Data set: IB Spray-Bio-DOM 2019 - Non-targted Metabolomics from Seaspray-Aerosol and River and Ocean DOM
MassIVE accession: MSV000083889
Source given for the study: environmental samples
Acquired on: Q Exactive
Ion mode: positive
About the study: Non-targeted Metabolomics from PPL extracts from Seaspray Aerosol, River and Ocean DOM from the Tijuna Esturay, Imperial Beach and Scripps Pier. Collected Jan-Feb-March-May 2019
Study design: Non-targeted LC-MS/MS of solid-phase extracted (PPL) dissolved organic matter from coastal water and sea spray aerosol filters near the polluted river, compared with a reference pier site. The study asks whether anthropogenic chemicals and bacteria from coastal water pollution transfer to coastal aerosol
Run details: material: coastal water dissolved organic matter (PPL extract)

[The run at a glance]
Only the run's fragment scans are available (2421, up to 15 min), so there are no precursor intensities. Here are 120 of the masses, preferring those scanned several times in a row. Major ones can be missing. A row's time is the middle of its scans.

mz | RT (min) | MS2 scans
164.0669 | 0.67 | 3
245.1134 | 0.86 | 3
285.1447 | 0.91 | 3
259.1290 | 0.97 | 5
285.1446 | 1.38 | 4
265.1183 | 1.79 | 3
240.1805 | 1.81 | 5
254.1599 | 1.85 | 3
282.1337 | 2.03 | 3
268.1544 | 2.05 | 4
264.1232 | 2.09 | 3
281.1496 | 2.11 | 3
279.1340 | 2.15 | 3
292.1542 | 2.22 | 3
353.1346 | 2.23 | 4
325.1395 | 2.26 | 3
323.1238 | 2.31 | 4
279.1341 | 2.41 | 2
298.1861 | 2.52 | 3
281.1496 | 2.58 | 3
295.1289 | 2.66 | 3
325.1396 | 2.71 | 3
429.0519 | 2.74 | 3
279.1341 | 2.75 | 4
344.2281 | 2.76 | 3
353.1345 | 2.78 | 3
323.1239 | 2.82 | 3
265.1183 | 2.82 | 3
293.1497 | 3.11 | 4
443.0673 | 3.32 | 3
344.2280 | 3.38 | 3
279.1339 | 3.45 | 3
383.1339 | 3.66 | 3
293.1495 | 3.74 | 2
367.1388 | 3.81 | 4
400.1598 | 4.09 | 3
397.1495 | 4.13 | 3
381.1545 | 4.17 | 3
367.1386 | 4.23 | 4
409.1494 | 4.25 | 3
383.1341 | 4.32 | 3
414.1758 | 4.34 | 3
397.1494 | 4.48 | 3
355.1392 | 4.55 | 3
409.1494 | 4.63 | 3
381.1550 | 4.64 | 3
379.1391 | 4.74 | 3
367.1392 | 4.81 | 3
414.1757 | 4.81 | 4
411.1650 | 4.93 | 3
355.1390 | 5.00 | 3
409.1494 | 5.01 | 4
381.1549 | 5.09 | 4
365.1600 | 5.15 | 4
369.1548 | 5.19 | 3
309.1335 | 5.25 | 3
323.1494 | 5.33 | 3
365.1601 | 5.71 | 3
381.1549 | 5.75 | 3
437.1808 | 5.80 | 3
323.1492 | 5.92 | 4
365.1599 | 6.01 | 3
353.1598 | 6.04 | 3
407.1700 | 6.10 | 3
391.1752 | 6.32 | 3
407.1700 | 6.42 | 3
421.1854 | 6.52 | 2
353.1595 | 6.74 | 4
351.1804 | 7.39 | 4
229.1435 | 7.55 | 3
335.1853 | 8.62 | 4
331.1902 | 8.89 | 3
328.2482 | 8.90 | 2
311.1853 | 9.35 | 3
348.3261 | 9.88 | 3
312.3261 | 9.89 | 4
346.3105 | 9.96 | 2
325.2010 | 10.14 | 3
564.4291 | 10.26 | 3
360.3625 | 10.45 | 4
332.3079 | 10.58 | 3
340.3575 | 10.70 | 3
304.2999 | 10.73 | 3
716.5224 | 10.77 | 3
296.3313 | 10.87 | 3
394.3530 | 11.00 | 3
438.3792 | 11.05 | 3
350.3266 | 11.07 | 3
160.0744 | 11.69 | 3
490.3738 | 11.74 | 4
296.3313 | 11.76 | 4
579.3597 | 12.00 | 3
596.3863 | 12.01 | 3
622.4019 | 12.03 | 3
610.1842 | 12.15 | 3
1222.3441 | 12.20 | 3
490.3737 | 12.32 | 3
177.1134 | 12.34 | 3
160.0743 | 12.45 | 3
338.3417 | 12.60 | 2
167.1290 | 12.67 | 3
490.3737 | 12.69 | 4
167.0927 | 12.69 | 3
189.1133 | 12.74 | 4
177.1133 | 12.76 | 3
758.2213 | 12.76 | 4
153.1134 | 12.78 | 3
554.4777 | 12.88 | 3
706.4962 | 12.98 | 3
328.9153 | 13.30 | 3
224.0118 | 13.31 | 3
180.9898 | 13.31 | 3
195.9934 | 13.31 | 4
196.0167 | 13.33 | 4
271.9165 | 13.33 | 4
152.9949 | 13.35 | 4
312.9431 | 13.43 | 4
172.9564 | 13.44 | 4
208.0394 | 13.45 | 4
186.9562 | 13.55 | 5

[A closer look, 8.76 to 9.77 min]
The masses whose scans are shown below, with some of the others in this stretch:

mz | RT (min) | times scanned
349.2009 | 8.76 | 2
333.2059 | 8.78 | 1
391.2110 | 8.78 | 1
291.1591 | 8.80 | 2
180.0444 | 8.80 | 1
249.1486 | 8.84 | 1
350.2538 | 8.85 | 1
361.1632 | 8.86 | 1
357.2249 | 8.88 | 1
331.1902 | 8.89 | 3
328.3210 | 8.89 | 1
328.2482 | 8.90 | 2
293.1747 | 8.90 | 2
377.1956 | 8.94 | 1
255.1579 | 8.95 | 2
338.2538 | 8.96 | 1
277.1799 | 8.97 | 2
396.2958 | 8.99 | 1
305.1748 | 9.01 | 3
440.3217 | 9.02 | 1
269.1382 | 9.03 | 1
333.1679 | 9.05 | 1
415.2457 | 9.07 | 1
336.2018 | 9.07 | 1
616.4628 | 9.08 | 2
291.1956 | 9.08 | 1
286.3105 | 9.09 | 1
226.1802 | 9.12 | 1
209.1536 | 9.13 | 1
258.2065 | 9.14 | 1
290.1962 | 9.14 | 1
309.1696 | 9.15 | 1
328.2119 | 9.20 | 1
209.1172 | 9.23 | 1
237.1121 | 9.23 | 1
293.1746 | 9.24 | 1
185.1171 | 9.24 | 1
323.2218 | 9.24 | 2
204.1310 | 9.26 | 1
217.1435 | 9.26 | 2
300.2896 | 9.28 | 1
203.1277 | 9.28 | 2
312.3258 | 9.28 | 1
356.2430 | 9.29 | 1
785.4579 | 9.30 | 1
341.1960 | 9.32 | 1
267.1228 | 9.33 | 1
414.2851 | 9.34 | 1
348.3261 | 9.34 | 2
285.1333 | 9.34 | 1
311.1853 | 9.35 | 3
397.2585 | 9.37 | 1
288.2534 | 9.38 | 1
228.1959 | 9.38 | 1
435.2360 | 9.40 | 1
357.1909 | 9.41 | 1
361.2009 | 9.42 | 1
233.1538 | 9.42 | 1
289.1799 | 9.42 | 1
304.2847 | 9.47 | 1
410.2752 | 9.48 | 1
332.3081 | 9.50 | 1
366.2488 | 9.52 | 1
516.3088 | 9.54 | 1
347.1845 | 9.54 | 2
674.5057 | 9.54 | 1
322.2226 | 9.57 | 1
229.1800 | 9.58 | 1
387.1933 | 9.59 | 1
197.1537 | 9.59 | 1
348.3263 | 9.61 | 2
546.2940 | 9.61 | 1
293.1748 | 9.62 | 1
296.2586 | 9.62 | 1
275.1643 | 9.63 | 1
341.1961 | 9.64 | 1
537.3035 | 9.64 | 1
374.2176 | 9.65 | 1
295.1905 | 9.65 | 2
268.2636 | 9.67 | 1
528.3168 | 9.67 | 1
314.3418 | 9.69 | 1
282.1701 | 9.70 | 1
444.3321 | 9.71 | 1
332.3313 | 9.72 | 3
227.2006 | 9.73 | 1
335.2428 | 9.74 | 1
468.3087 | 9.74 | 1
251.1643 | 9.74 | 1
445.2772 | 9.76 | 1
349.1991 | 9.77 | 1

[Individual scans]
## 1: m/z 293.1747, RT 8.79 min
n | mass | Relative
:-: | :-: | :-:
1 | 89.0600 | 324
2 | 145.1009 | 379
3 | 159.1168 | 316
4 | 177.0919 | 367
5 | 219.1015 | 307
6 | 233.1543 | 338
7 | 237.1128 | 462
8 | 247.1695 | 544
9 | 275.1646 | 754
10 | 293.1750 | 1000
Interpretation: Level 3: related to the [M+H]+ ion of parthenolide, C=C1C(=O)OC2C1CCC(C)=CCCC1(C)OC21, with +C2H4O (+44.0262 Da). Formula C17H24O4, [M+H]+. Treat the relationship as a lead only.
Peak assignments: 145.1009 C11H13+ | 159.1168 C12H15+ | 177.0919 C11H13O2+ | 219.1015 C13H15O3+ (C4H10O lost) | 233.1543 C15H21O2+ (C2H4O2 lost) | 247.1695 C16H23O2+ (CH2O2 lost) | 275.1646 C17H23O3+ (H2O lost) | 293.1750 C17H25O4+ (precursor)

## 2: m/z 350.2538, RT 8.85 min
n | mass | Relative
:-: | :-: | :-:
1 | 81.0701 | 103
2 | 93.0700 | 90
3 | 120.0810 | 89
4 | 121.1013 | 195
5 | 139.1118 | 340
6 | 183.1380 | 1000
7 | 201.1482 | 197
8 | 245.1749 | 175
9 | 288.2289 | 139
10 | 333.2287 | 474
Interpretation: C17H36NO6+; most likely C17H32O6 as [M+NH4]+. No structure assigned. Confidence 0.86.
Peak assignments: 81.0701 C6H9+ | 93.0700 C7H9+ | 121.1013 C9H13+ | 139.1118 C9H15O+ | 183.1380 C11H19O2+ | 201.1482 C11H21O3+ | 245.1749 C13H25O4+

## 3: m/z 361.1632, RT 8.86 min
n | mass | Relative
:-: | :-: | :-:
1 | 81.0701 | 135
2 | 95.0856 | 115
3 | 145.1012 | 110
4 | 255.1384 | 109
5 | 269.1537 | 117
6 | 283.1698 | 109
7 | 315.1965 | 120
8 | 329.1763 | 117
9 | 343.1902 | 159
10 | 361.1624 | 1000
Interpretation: Ion formula probably C18H26NaO6+. Another ion of the same compound would help confirm this. Confidence 0.86.
Peak assignments: 81.0701 C6H9+ | 95.0856 C7H11+ | 145.1012 C11H13+ | 255.1384 C17H19O2+ | 269.1537 C18H21O2+ | 361.1624 C18H26NaO6+ (precursor)

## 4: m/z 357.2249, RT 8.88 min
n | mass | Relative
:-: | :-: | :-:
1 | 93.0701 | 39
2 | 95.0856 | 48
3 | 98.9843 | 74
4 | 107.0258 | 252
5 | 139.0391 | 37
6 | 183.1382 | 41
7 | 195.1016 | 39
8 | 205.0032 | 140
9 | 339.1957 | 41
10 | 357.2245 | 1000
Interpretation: C17H34NaO6+; most likely C17H34O6 as [M+Na]+. No structure assigned. Another ion of the same compound would help confirm this. Confidence 0.92.
Peak assignments: 93.0701 C7H9+ | 95.0856 C7H11+ | 139.0391 C7H7O3+ | 183.1382 C11H19O2+ | 195.1016 C11H15O3+ | 357.2245 C17H34NaO6+ (precursor)

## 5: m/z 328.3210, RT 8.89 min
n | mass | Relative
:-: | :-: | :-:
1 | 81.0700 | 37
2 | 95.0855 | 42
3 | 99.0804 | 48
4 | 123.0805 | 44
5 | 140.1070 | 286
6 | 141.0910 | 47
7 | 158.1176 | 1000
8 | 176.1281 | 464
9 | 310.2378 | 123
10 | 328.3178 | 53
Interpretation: C20H42NO2+; most likely C20H42NO2 as [M]+. No structure assigned. Confidence 0.79.
Peak assignments: 95.0855 C7H11+ | 99.0804 C6H11O+ | 123.0805 C8H11O+ | 140.1070 C8H14NO+ | 141.0910 C8H13O2+ | 158.1176 C8H16NO2+ | 328.3178 C20H42NO2+ (precursor)
Chance of each structure for C20H42NO2 [M]+: CCCCCCCC[N+](C)(C)CCCCCCCCCC(=O)O (in silico) (0.17) | not listed (0.83)

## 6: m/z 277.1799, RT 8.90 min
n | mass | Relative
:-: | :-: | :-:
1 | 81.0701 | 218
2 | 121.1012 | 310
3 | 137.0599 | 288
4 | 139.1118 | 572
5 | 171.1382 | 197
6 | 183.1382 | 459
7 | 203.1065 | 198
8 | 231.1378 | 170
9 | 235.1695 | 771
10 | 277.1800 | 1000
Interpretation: The ion is C17H25O3+. Confidence 1.00.
Peak assignments: 81.0701 C6H9+ | 121.1012 C9H13+ | 137.0599 C8H9O2+ | 139.1118 C9H15O+ | 171.1382 C10H19O2+ | 183.1382 C11H19O2+ (C6H6O lost) | 203.1065 C13H15O2+ (C4H10O lost) | 231.1378 C15H19O2+ (C2H6O lost) | 235.1695 C15H23O2+ (C2H2O lost) | 277.1800 C17H25O3+ (precursor)

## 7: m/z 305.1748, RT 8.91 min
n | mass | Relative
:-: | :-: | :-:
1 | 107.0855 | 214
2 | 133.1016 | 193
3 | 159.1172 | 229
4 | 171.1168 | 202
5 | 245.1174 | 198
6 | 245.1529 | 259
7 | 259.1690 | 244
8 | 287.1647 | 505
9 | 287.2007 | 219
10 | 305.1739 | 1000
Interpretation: The ion is C18H25O4+. Confidence 1.00.
Peak assignments: 107.0855 C8H11+ | 133.1016 C10H13+ | 159.1172 C12H15+ | 171.1168 C13H15+ | 245.1174 C15H17O3+ (C3H8O lost) | 245.1529 C16H21O2+ (C2H4O2 lost) | 259.1690 C17H23O2+ (CH2O2 lost) | 287.1647 C18H23O3+ (H2O lost) | 305.1739 C18H25O4+ (precursor)

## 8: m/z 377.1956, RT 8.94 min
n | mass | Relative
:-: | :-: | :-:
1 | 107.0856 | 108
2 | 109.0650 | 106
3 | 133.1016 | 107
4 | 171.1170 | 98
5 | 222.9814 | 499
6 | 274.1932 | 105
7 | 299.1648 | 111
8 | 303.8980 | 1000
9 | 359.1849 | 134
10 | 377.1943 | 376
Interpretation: C21H29O6+; most likely C21H28O6 as [M+H]+. No structure assigned. Some main peaks are unassigned, so the spectrum may be mixed.

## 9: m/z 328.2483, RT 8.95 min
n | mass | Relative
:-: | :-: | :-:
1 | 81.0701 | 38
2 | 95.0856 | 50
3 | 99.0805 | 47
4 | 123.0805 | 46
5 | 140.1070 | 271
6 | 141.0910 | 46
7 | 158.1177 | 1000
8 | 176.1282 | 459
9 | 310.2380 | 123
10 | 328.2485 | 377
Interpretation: C18H33NO4, [M+H]+: CC(C)CC1NC(=O)CCCCCCCC(C)OC(=O)CC1O or an isomer (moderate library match).
Peak assignments: 123.0805 C8H11O+ | 140.1070 C8H14NO+ | 158.1177 C8H16NO2+ | 176.1282 C8H18NO3+ | 310.2380 C18H32NO3+ (H2O lost) | 328.2485 C18H34NO4+ (precursor)

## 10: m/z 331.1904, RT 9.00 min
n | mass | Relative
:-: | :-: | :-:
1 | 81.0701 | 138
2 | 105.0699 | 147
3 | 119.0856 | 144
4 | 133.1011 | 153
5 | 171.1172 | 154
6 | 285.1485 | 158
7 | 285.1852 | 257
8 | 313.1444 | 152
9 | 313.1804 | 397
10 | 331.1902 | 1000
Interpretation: The ion is C20H27O4+. Confidence 0.99.
Peak assignments: 81.0701 C6H9+ | 105.0699 C8H9+ | 119.0856 C9H11+ | 133.1011 C10H13+ | 171.1172 C13H15+ | 285.1485 C18H21O3+ (C2H6O lost) | 285.1852 C19H25O2+ (CH2O2 lost) | 313.1804 C20H25O3+ (H2O lost) | 331.1902 C20H27O4+ (precursor)

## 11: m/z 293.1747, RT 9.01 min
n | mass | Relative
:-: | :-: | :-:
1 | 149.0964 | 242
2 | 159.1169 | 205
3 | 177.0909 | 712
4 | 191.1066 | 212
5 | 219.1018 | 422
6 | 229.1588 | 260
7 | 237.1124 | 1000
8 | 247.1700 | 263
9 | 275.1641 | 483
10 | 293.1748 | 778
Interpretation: The ion is C17H25O4+. Confidence 1.00.
Peak assignments: 149.0964 C10H13O+ | 159.1169 C12H15+ | 177.0909 C11H13O2+ | 191.1066 C12H15O2+ | 219.1018 C13H15O3+ (C4H10O lost) | 229.1588 C16H21O+ (CH2O2 + H2O lost) | 237.1124 C13H17O4+ (C4H8 lost) | 247.1700 C16H23O2+ (CH2O2 lost) | 275.1641 C17H23O3+ (H2O lost) | 293.1748 C17H25O4+ (precursor)

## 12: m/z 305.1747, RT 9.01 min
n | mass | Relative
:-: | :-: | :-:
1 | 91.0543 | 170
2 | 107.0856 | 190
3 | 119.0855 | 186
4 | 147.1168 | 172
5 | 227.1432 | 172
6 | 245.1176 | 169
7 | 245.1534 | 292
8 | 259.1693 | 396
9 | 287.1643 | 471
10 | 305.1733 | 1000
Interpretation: The ion is C18H25O4+. Confidence 1.00.
Peak assignments: 91.0543 C7H7+ | 107.0856 C8H11+ | 119.0855 C9H11+ | 147.1168 C11H15+ | 227.1432 C16H19O+ (C2H6O3 lost) | 245.1176 C15H17O3+ (C3H8O lost) | 245.1534 C16H21O2+ (C2H4O2 lost) | 259.1693 C17H23O2+ (CH2O2 lost) | 287.1643 C18H23O3+ (H2O lost) | 305.1733 C18H25O4+ (precursor)

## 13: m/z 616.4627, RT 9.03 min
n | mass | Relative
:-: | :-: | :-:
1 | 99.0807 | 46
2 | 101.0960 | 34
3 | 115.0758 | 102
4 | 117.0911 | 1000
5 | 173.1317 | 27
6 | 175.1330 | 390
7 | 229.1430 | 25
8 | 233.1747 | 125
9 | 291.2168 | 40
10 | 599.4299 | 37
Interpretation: [M+NH4]+ of C30H62O11: PPG (10), CC(O)COC(C)COC(C)COC(C)COC(C)COC(C)COC(C)COC(C)COC(C)COC(C)CO, or an isomer much like it. Confidence 0.94.
Peak assignments: 99.0807 C6H11O+ | 115.0758 C6H11O2+ | 117.0911 C6H13O2+ | 175.1330 C9H19O3+ | 233.1747 C12H25O4+ | 291.2168 C15H31O5+
Chance of each structure for C30H62O11 [M+NH4]+: PPG (10), CC(O)COC(C)COC(C)COC(C)COC(C)COC(C)COC(C)COC(C)COC(C)COC(C)CO (0.47) | CC(O)COC(C)COC(C)COC(C)COC(C)COCC(C)OCC(C)OCC(C)OCC(C)OCC(C)O (0.10) | not listed (0.43)

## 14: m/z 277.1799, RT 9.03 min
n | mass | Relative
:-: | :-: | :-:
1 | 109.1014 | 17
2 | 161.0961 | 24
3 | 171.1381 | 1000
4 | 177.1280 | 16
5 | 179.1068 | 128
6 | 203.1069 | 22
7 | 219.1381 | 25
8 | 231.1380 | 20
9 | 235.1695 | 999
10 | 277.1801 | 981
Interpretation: The ion is C17H25O3+. Confidence 1.00.
Peak assignments: 171.1381 C10H19O2+ | 179.1068 C11H15O2+ (C6H10O lost) | 235.1695 C15H23O2+ (C2H2O lost) | 277.1801 C17H25O3+ (precursor)

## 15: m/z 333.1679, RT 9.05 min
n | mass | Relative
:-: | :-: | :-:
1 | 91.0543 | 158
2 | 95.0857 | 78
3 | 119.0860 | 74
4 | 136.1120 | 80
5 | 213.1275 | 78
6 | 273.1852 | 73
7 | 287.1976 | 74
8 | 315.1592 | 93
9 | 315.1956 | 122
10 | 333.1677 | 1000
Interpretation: Low-mass fragments fit 136.1120 C9H14N+, 119.0860 C9H11+, 95.0857 C7H11+, 91.0543 C7H7+. Possible markers: 91.0543 (benzyl or tropylium).

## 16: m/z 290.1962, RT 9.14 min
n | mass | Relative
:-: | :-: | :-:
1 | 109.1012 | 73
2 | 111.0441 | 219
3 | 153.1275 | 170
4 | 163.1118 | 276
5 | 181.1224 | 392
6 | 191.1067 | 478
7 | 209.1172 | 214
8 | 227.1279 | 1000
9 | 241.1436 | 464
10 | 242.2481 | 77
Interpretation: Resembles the [M+NH4]+ spectrum of 4-Oxododecanedioic acid (O=C(O)CCCCCCCC(=O)CCC(=O)O, m/z 262.1649); the precursor differs by +C2H4. Ion C14H28NO5+, neutral C14H24O5. Treat the relationship as a lead only.
Peak assignments: 109.1012 C8H13+ | 111.0441 C6H7O2+ | 153.1275 C10H17O+ | 163.1118 C11H15O+ | 181.1224 C11H17O2+ | 191.1067 C12H15O2+ | 209.1172 C12H17O3+ | 227.1279 C12H19O4+

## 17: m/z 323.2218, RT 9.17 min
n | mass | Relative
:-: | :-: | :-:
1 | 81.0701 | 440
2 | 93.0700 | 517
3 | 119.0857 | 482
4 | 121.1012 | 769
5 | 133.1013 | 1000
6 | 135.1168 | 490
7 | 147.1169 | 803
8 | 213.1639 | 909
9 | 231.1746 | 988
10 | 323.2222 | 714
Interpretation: The ion is C19H31O4+. Confidence 1.00.
Peak assignments: 81.0701 C6H9+ | 93.0700 C7H9+ | 119.0857 C9H11+ | 121.1012 C9H13+ | 133.1013 C10H13+ | 135.1168 C10H15+ | 147.1169 C11H15+ | 213.1639 C16H21+ | 231.1746 C16H23O+ (C3H8O3 lost) | 323.2222 C19H31O4+ (precursor)

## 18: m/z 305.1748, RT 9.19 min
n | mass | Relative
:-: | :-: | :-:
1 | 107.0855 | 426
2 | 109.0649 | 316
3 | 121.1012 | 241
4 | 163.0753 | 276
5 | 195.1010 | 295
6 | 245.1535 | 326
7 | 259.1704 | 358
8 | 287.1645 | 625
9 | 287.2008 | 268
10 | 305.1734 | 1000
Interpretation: The ion is C18H25O4+. Confidence 1.00.
Peak assignments: 107.0855 C8H11+ | 109.0649 C7H9O+ | 121.1012 C9H13+ | 163.0753 C10H11O2+ | 195.1010 C11H15O3+ | 245.1535 C16H21O2+ (C2H4O2 lost) | 259.1704 C17H23O2+ (CH2O2 lost) | 287.1645 C18H23O3+ (H2O lost) | 305.1734 C18H25O4+ (precursor)

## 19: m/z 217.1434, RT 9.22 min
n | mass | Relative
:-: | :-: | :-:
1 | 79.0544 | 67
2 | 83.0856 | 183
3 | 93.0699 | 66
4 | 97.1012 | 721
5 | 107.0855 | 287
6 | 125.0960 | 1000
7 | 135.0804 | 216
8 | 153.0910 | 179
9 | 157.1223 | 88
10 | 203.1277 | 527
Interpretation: C11H21O4+; most likely C11H20O4 as [M+H]+. No structure assigned. Confidence 1.00.
Peak assignments: 79.0544 C6H7+ | 83.0856 C6H11+ | 93.0699 C7H9+ | 97.1012 C7H13+ | 107.0855 C8H11+ | 125.0960 C8H13O+ (C3H8O3 lost) | 135.0804 C9H11O+ | 153.0910 C9H13O2+ | 157.1223 C9H17O2+ (C2H4O2 lost) | 203.1277 C10H19O4+ (CH2 lost)
Chance of each structure for C11H20O4 [M+H]+: Dimethyl azelate, COC(=O)CCCCCCCC(=O)OC (0.58) | 10-Methoxy-10-oxodecanoic acid, COC(=O)CCCCCCCCC(=O)O (0.04) | not listed (0.38)

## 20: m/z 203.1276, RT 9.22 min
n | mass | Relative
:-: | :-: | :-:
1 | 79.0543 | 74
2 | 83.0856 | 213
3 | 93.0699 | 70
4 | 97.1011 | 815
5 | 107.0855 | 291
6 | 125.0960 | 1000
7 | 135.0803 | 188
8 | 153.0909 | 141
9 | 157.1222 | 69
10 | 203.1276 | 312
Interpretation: The ion is C10H19O4+. Possibly formed in the source. Confidence 1.00.
Peak assignments: 79.0543 C6H7+ | 83.0856 C6H11+ | 93.0699 C7H9+ | 97.1011 C7H13+ | 107.0855 C8H11+ | 125.0960 C8H13O+ (C2H6O3 lost) | 135.0803 C9H11O+ | 153.0909 C9H13O2+ | 157.1222 C9H17O2+ (CH2O2 lost) | 203.1276 C10H19O4+ (precursor)

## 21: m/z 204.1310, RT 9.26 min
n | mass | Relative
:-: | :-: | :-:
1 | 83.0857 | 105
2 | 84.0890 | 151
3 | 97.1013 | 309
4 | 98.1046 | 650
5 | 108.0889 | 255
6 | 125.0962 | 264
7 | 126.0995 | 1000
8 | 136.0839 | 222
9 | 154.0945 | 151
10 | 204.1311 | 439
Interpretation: The ion is C10H19O4+. What was isolated is the M+1 isotope of that ion.

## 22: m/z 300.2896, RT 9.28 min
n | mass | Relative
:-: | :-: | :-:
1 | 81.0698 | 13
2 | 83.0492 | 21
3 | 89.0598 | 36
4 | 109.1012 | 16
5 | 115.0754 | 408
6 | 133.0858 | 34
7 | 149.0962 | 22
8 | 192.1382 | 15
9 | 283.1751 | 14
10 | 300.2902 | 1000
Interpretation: The ion is C18H38NO2+. Confidence 0.99.
Peak assignments: 83.0492 C5H7O+ | 109.1012 C8H13+ | 115.0754 C6H11O2+ | 300.2902 C18H38NO2+ (precursor)

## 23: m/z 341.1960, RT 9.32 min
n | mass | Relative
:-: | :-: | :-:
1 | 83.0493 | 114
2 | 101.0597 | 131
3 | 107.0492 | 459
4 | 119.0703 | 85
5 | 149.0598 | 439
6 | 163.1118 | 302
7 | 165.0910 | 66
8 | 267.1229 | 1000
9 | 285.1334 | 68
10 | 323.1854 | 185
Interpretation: The ion is C18H29O6+. Confidence 1.00.
Peak assignments: 83.0493 C5H7O+ | 101.0597 C5H9O2+ | 107.0492 C7H7O+ | 119.0703 C5H11O3+ | 149.0598 C9H9O2+ | 163.1118 C11H15O+ | 165.0910 C10H13O2+ | 267.1229 C14H19O5+ (C4H10O lost) | 285.1334 C14H21O6+ (C4H8 lost) | 323.1854 C18H27O5+ (H2O lost)

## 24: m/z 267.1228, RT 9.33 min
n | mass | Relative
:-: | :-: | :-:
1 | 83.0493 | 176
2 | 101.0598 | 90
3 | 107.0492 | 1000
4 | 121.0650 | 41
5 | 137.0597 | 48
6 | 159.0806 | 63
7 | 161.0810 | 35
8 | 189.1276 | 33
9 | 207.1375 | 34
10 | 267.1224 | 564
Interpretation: The ion is C14H19O5+. Confidence 0.99.
Peak assignments: 83.0493 C5H7O+ | 101.0598 C5H9O2+ | 107.0492 C7H7O+ | 121.0650 C8H9O+ | 137.0597 C8H9O2+ | 159.0806 C11H11O+ | 267.1224 C14H19O5+ (precursor)

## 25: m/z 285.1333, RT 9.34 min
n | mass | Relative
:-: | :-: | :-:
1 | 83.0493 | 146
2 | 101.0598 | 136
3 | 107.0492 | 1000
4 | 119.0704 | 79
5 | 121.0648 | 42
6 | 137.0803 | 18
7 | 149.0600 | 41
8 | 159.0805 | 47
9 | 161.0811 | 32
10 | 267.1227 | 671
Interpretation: The ion is C14H21O6+. Confidence 1.00.
Peak assignments: 83.0493 C5H7O+ | 101.0598 C5H9O2+ | 107.0492 C7H7O+ | 119.0704 C5H11O3+ | 121.0648 C8H9O+ | 149.0600 C9H9O2+ | 159.0805 C11H11O+ | 267.1227 C14H19O5+ (H2O lost)

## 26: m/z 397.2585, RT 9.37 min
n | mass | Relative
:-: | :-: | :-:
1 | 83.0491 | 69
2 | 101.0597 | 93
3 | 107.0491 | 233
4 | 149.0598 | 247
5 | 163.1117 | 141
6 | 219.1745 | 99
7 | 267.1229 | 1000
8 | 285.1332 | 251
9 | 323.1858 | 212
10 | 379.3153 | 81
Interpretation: C22H37O6+; most likely C22H36O6 as [M+H]+. No structure assigned. Confidence 0.90.
Peak assignments: 83.0491 C5H7O+ | 101.0597 C5H9O2+ | 107.0491 C7H7O+ | 149.0598 C9H9O2+ | 163.1117 C11H15O+ | 219.1745 C15H23O+ | 267.1229 C14H19O5+ | 285.1332 C14H21O6+ | 323.1858 C18H27O5+ (C4H10O lost)
Chance of each structure for C22H36O6 [M+H]+: CC(C)(C)c1cc(CCC(=O)OCC(CO)(CO)CO)cc(C(C)(C)C)c1O (0.44) | not listed (0.56)

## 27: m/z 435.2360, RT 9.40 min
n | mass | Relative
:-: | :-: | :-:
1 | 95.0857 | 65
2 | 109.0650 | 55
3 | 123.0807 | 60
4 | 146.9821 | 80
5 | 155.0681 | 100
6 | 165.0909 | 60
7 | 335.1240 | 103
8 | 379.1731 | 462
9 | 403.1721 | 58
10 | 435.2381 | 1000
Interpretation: Neutral losses: C4H8 to 379.1731. Low-mass fragments fit 123.0807 C8H11O+, 109.0650 C7H9O+, 95.0857 C7H11+.

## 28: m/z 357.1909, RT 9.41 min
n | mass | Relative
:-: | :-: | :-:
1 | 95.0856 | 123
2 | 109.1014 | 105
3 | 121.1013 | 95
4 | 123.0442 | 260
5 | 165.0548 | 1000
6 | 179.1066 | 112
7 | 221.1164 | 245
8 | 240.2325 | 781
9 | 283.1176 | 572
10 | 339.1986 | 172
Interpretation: Low-mass fragments fit 123.0442 C7H7O2+, 121.1013 C9H13+, 109.1014 C8H13+, 95.0856 C7H11+.

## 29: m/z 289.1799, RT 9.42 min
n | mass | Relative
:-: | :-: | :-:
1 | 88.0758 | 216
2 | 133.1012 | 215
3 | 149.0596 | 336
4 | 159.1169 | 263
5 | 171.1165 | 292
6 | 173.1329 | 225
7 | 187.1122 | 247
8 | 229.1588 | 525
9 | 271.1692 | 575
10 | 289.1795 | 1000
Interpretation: The ion is C18H25O3+. Confidence 1.00.
Peak assignments: 133.1012 C10H13+ | 149.0596 C9H9O2+ | 159.1169 C12H15+ | 171.1165 C13H15+ | 173.1329 C13H17+ | 187.1122 C13H15O+ | 229.1588 C16H21O+ (C2H4O2 lost) | 271.1692 C18H23O2+ (H2O lost) | 289.1795 C18H25O3+ (precursor)

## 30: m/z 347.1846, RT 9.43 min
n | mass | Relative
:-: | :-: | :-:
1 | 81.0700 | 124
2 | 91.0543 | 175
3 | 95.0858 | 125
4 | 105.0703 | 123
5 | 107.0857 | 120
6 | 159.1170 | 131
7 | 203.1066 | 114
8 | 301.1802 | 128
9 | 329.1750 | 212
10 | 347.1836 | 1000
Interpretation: Ion formula probably C20H27O5+. Confidence 0.84.
Peak assignments: 81.0700 C6H9+ | 91.0543 C7H7+ | 95.0858 C7H11+ | 105.0703 C8H9+ | 107.0857 C8H11+ | 159.1170 C12H15+ | 203.1066 C13H15O2+ | 301.1802 C19H25O3+ (CH2O2 lost) | 329.1750 C20H25O4+ (H2O lost) | 347.1836 C20H27O5+ (precursor)

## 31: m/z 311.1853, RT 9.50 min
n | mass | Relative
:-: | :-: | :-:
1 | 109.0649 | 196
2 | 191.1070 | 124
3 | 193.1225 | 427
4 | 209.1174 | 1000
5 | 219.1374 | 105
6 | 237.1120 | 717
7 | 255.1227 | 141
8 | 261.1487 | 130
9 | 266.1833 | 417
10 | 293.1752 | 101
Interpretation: The ion is C17H27O5+. Confidence 0.97.
Peak assignments: 109.0649 C7H9O+ | 191.1070 C12H15O2+ | 193.1225 C12H17O2+ | 209.1174 C12H17O3+ | 219.1374 C14H19O2+ (C3H8O3 lost) | 237.1120 C13H17O4+ (C4H10O lost) | 255.1227 C13H19O5+ (C4H8 lost) | 261.1487 C16H21O3+ | 293.1752 C17H25O4+ (H2O lost)

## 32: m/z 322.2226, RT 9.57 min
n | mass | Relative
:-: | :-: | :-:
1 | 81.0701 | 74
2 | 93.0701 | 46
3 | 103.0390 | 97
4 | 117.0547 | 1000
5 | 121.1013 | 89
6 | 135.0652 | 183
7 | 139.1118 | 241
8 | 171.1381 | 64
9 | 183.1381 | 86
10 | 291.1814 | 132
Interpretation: C15H32NO6+; most likely C15H28O6 as [M+NH4]+. No structure assigned. Confidence 0.98.
Peak assignments: 81.0701 C6H9+ | 93.0701 C7H9+ | 103.0390 C4H7O3+ | 117.0547 C5H9O3+ | 121.1013 C9H13+ | 135.0652 C5H11O4+ | 139.1118 C9H15O+ | 171.1381 C10H19O2+

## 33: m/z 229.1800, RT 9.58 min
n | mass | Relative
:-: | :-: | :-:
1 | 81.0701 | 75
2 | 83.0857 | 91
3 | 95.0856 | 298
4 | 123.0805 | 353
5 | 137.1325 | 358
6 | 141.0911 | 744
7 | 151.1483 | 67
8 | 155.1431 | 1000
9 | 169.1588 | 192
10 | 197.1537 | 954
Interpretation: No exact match. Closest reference: Methyl jasmonate, CCC=CCC1C(=O)CCC1CC(=O)OC ([M+H]+ 225.1485), shifted by +4.0313 (+H4). That gives C13H24O3 ([M+H]+). The scaffold is a hypothesis.
Peak assignments: 81.0701 C6H9+ | 83.0857 C6H11+ | 95.0856 C7H11+ | 123.0805 C8H11O+ | 137.1325 C10H17+ (C3H8O3 lost) | 141.0911 C8H13O2+ (C5H12O lost) | 151.1483 C11H19+ (C2H6O3 lost) | 155.1431 C10H19O+ (C3H6O2 lost) | 169.1588 C11H21O+ (C2H4O2 lost) | 197.1537 C12H21O2+ (CH4O lost)

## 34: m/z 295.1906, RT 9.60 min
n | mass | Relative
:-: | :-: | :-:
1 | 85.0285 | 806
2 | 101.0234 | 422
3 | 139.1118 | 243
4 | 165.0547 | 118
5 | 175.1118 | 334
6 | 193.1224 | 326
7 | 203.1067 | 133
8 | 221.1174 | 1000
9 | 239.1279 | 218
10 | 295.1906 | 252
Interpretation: C17H27O4+; most likely C17H26O4 as [M+H]+. No structure assigned. Confidence 0.87.
Peak assignments: 85.0285 C4H5O2+ | 101.0234 C4H5O3+ | 139.1118 C9H15O+ | 165.0547 C9H9O3+ | 175.1118 C12H15O+ | 193.1224 C12H17O2+ | 221.1174 C13H17O3+ (C4H10O lost) | 239.1279 C13H19O4+ (C4H8 lost) | 295.1906 C17H27O4+ (precursor)

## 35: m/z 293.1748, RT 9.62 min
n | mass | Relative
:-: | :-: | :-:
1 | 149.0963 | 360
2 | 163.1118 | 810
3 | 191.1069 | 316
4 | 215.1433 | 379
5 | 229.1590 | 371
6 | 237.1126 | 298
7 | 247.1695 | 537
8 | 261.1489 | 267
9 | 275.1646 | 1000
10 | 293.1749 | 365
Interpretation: The ion is C17H25O4+. Confidence 0.98.
Peak assignments: 149.0963 C10H13O+ | 163.1118 C11H15O+ | 191.1069 C12H15O2+ | 215.1433 C15H19O+ (C2H6O3 lost) | 229.1590 C16H21O+ (CH2O2 + H2O lost) | 237.1126 C13H17O4+ (C4H8 lost) | 247.1695 C16H23O2+ (CH2O2 lost) | 261.1489 C16H21O3+ (CH4O lost) | 275.1646 C17H23O3+ (H2O lost) | 293.1749 C17H25O4+ (precursor)

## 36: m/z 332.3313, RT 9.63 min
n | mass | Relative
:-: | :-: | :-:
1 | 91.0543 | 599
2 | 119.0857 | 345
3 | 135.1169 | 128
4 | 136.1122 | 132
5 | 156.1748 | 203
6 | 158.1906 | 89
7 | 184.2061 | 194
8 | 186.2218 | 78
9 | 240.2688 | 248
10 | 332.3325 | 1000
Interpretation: The ion is C23H42N+. Confidence 1.00.
Peak assignments: 91.0543 C7H7+ | 119.0857 C9H11+ | 135.1169 C10H15+ | 136.1122 C9H14N+ | 156.1748 C10H22N+ | 158.1906 C10H24N+ | 184.2061 C12H26N+ | 186.2218 C12H28N+ | 240.2688 C16H34N+ (C7H8 lost) | 332.3325 C23H42N+ (precursor)

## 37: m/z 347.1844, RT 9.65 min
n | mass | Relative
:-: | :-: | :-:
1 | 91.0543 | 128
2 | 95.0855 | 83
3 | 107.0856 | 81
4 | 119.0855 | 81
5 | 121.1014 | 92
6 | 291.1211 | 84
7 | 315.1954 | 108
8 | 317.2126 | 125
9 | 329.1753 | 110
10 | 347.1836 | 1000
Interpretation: The ion is C20H27O5+. Confidence 0.99.
Peak assignments: 91.0543 C7H7+ | 95.0855 C7H11+ | 107.0856 C8H11+ | 119.0855 C9H11+ | 121.1014 C9H13+ | 329.1753 C20H25O4+ (H2O lost) | 347.1836 C20H27O5+ (precursor)

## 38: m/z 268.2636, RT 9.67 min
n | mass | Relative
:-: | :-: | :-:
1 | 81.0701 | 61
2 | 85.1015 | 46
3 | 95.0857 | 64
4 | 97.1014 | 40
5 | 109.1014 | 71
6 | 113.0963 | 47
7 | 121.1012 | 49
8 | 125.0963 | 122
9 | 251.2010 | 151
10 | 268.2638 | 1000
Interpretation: The ion is C17H34NO+. Another ion of the same compound would help confirm this. Confidence 0.97.
Peak assignments: 81.0701 C6H9+ | 85.1015 C6H13+ | 95.0857 C7H11+ | 97.1014 C7H13+ | 109.1014 C8H13+ | 113.0963 C7H13O+ | 121.1012 C9H13+ | 125.0963 C8H13O+ | 268.2638 C17H34NO+ (precursor)

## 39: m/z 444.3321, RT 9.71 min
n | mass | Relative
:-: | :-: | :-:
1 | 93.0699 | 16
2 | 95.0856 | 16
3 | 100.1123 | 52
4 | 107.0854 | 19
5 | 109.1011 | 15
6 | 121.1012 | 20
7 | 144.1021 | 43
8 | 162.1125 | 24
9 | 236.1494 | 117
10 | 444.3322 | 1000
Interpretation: lyso-DGTS or lyso-DGTA betaine lipid; LDGTS 14:1; C24H45NO6; [M+H]+.
Peak assignments: 93.0699 C7H9+ | 95.0856 C7H11+ | 100.1123 C6H14N+ | 107.0854 C8H11+ | 109.1011 C8H13+ | 121.1012 C9H13+ | 144.1021 C7H14NO2+ | 162.1125 C7H16NO3+ | 236.1494 C10H22NO5+ | 444.3322 C24H46NO6+ (precursor)

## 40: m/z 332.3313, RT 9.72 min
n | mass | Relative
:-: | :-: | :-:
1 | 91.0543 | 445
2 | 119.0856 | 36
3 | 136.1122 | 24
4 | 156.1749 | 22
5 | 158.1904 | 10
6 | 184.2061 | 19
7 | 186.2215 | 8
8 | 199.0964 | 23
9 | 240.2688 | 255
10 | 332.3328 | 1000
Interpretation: The ion is C23H42N+. Confidence 1.00.
Peak assignments: 91.0543 C7H7+ | 119.0856 C9H11+ | 136.1122 C9H14N+ | 156.1749 C10H22N+ | 184.2061 C12H26N+ | 240.2688 C16H34N+ (C7H8 lost) | 332.3328 C23H42N+ (precursor)

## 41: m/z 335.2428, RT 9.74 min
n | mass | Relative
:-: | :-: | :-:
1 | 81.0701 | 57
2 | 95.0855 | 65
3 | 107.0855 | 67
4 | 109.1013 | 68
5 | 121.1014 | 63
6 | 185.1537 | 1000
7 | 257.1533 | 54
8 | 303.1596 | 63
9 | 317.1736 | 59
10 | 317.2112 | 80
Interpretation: C17H35O6+; most likely C17H34O6 as [M+H]+. No structure assigned. Confidence 0.98.
Peak assignments: 81.0701 C6H9+ | 95.0855 C7H11+ | 107.0855 C8H11+ | 109.1013 C8H13+ | 121.1014 C9H13+ | 185.1537 C11H21O2+
Chance of each structure for C17H34O6 [M+H]+: 2-[2-[2-(2-hydroxyethoxy)ethoxy]ethoxy]ethyl nonanoate, CCCCCCCCC(=O)OCCOCCOCCOCCO (0.16) | not listed (0.84)

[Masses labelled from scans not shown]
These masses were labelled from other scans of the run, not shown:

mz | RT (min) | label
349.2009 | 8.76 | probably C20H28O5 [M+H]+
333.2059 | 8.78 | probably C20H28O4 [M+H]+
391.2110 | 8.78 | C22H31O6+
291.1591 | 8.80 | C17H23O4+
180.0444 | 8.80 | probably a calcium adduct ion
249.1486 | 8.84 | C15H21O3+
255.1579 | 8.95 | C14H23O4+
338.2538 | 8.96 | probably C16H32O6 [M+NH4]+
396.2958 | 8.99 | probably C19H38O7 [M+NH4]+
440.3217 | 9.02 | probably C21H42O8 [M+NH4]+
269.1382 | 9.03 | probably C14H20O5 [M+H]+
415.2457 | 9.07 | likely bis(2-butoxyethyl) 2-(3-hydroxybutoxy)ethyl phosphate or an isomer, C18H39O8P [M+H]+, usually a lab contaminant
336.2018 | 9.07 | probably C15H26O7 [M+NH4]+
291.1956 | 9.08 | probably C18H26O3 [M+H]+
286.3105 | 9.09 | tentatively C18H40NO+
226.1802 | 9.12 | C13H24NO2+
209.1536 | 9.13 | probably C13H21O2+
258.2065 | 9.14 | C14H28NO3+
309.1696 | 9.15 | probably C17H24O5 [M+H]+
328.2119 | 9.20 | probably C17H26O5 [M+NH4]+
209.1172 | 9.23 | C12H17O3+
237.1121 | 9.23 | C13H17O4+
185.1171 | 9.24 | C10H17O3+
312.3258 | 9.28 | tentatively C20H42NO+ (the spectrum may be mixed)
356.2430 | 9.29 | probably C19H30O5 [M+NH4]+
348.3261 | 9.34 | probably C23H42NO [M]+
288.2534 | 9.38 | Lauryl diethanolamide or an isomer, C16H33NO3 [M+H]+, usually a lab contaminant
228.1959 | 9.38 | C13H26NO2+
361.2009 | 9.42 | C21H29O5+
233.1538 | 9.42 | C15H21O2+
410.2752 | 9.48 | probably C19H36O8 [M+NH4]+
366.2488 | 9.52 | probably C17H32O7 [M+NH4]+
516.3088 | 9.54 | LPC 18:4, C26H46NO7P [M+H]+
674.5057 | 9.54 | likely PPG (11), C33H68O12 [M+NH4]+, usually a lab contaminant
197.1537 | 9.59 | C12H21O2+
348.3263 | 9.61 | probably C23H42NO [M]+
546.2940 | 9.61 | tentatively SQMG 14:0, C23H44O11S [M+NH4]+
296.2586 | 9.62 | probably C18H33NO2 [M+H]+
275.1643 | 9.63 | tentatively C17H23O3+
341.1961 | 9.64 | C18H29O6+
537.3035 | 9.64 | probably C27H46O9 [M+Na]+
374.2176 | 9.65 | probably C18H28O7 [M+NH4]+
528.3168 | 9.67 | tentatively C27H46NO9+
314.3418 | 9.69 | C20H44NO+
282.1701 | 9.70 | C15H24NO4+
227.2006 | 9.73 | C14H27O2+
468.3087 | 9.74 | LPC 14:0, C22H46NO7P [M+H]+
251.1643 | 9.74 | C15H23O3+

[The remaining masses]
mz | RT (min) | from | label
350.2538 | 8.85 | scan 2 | probably C17H32O6 [M+NH4]+
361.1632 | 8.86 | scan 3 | tentatively C18H26NaO6+
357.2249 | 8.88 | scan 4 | probably C17H34O6 [M+Na]+
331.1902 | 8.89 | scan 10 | C20H27O4+
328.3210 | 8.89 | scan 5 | probably C20H42NO2 [M]+
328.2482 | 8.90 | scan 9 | tentatively CC(C)CC1NC(=O)CCCCCCCC(C)OC(=O)CC1O or an isomer, C18H33NO4 [M+H]+
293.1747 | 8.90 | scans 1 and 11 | probably C17H24O4 [M+H]+
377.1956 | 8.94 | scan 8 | probably C21H28O6 [M+H]+ (the spectrum may be mixed)
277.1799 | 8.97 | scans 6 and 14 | C17H25O3+
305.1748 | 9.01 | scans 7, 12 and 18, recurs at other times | C18H25O4+ (perhaps background, or a peak's tail)
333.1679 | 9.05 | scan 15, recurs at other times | unknown (perhaps background, or a peak's tail)
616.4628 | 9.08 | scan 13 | PPG (10) or an isomer, C30H62O11 [M+NH4]+, usually a lab contaminant
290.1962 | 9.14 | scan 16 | probably C14H24O5 [M+NH4]+
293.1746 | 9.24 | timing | probably [M+H-H2O]+ of the molecule that gives 328.2119 (C17H26O5)
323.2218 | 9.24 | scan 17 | C19H31O4+
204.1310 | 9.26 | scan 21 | perhaps an isotope peak of C10H19O4+
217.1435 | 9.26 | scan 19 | probably C11H20O4 [M+H]+
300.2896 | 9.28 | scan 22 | C18H38NO2+
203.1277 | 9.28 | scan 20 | C10H19O4+
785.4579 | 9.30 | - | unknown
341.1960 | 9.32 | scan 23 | C18H29O6+
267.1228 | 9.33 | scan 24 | C14H19O5+
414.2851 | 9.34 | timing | probably [M+NH4]+ of the molecule that gives 397.2585 (C22H36O6)
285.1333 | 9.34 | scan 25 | C14H21O6+
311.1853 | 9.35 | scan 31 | C17H27O5+
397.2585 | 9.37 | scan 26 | probably C22H36O6 [M+H]+
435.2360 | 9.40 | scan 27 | unknown
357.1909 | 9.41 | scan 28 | unknown
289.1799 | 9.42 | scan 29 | C18H25O3+
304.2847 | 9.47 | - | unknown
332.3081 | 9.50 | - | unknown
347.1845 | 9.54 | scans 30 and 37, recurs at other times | tentatively C20H27O5+ (perhaps background, or a peak's tail)
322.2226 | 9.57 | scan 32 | probably C15H28O6 [M+NH4]+
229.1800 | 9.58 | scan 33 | probably C13H24O3 [M+H]+
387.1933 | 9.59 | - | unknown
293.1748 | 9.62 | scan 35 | C17H25O4+
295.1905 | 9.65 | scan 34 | probably C17H26O4 [M+H]+
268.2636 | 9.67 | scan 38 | probably C17H34NO+
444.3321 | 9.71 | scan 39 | LDGTS 14:1, C24H45NO6 [M+H]+
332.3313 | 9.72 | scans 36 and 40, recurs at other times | C23H42N+ (perhaps background, or a peak's tail)
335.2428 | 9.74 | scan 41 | probably C17H34O6 [M+H]+
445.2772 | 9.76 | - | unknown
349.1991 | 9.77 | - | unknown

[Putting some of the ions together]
- At 9.20 min, 2 masses probably come from one molecule, C17H26O5: 328.2119 [M+NH4]+ and 293.1746 [M+H-H2O]+.
- At 9.37 min, 2 masses probably come from one molecule, C22H36O6: 397.2585 [M+H]+ and 414.2851 [M+NH4]+.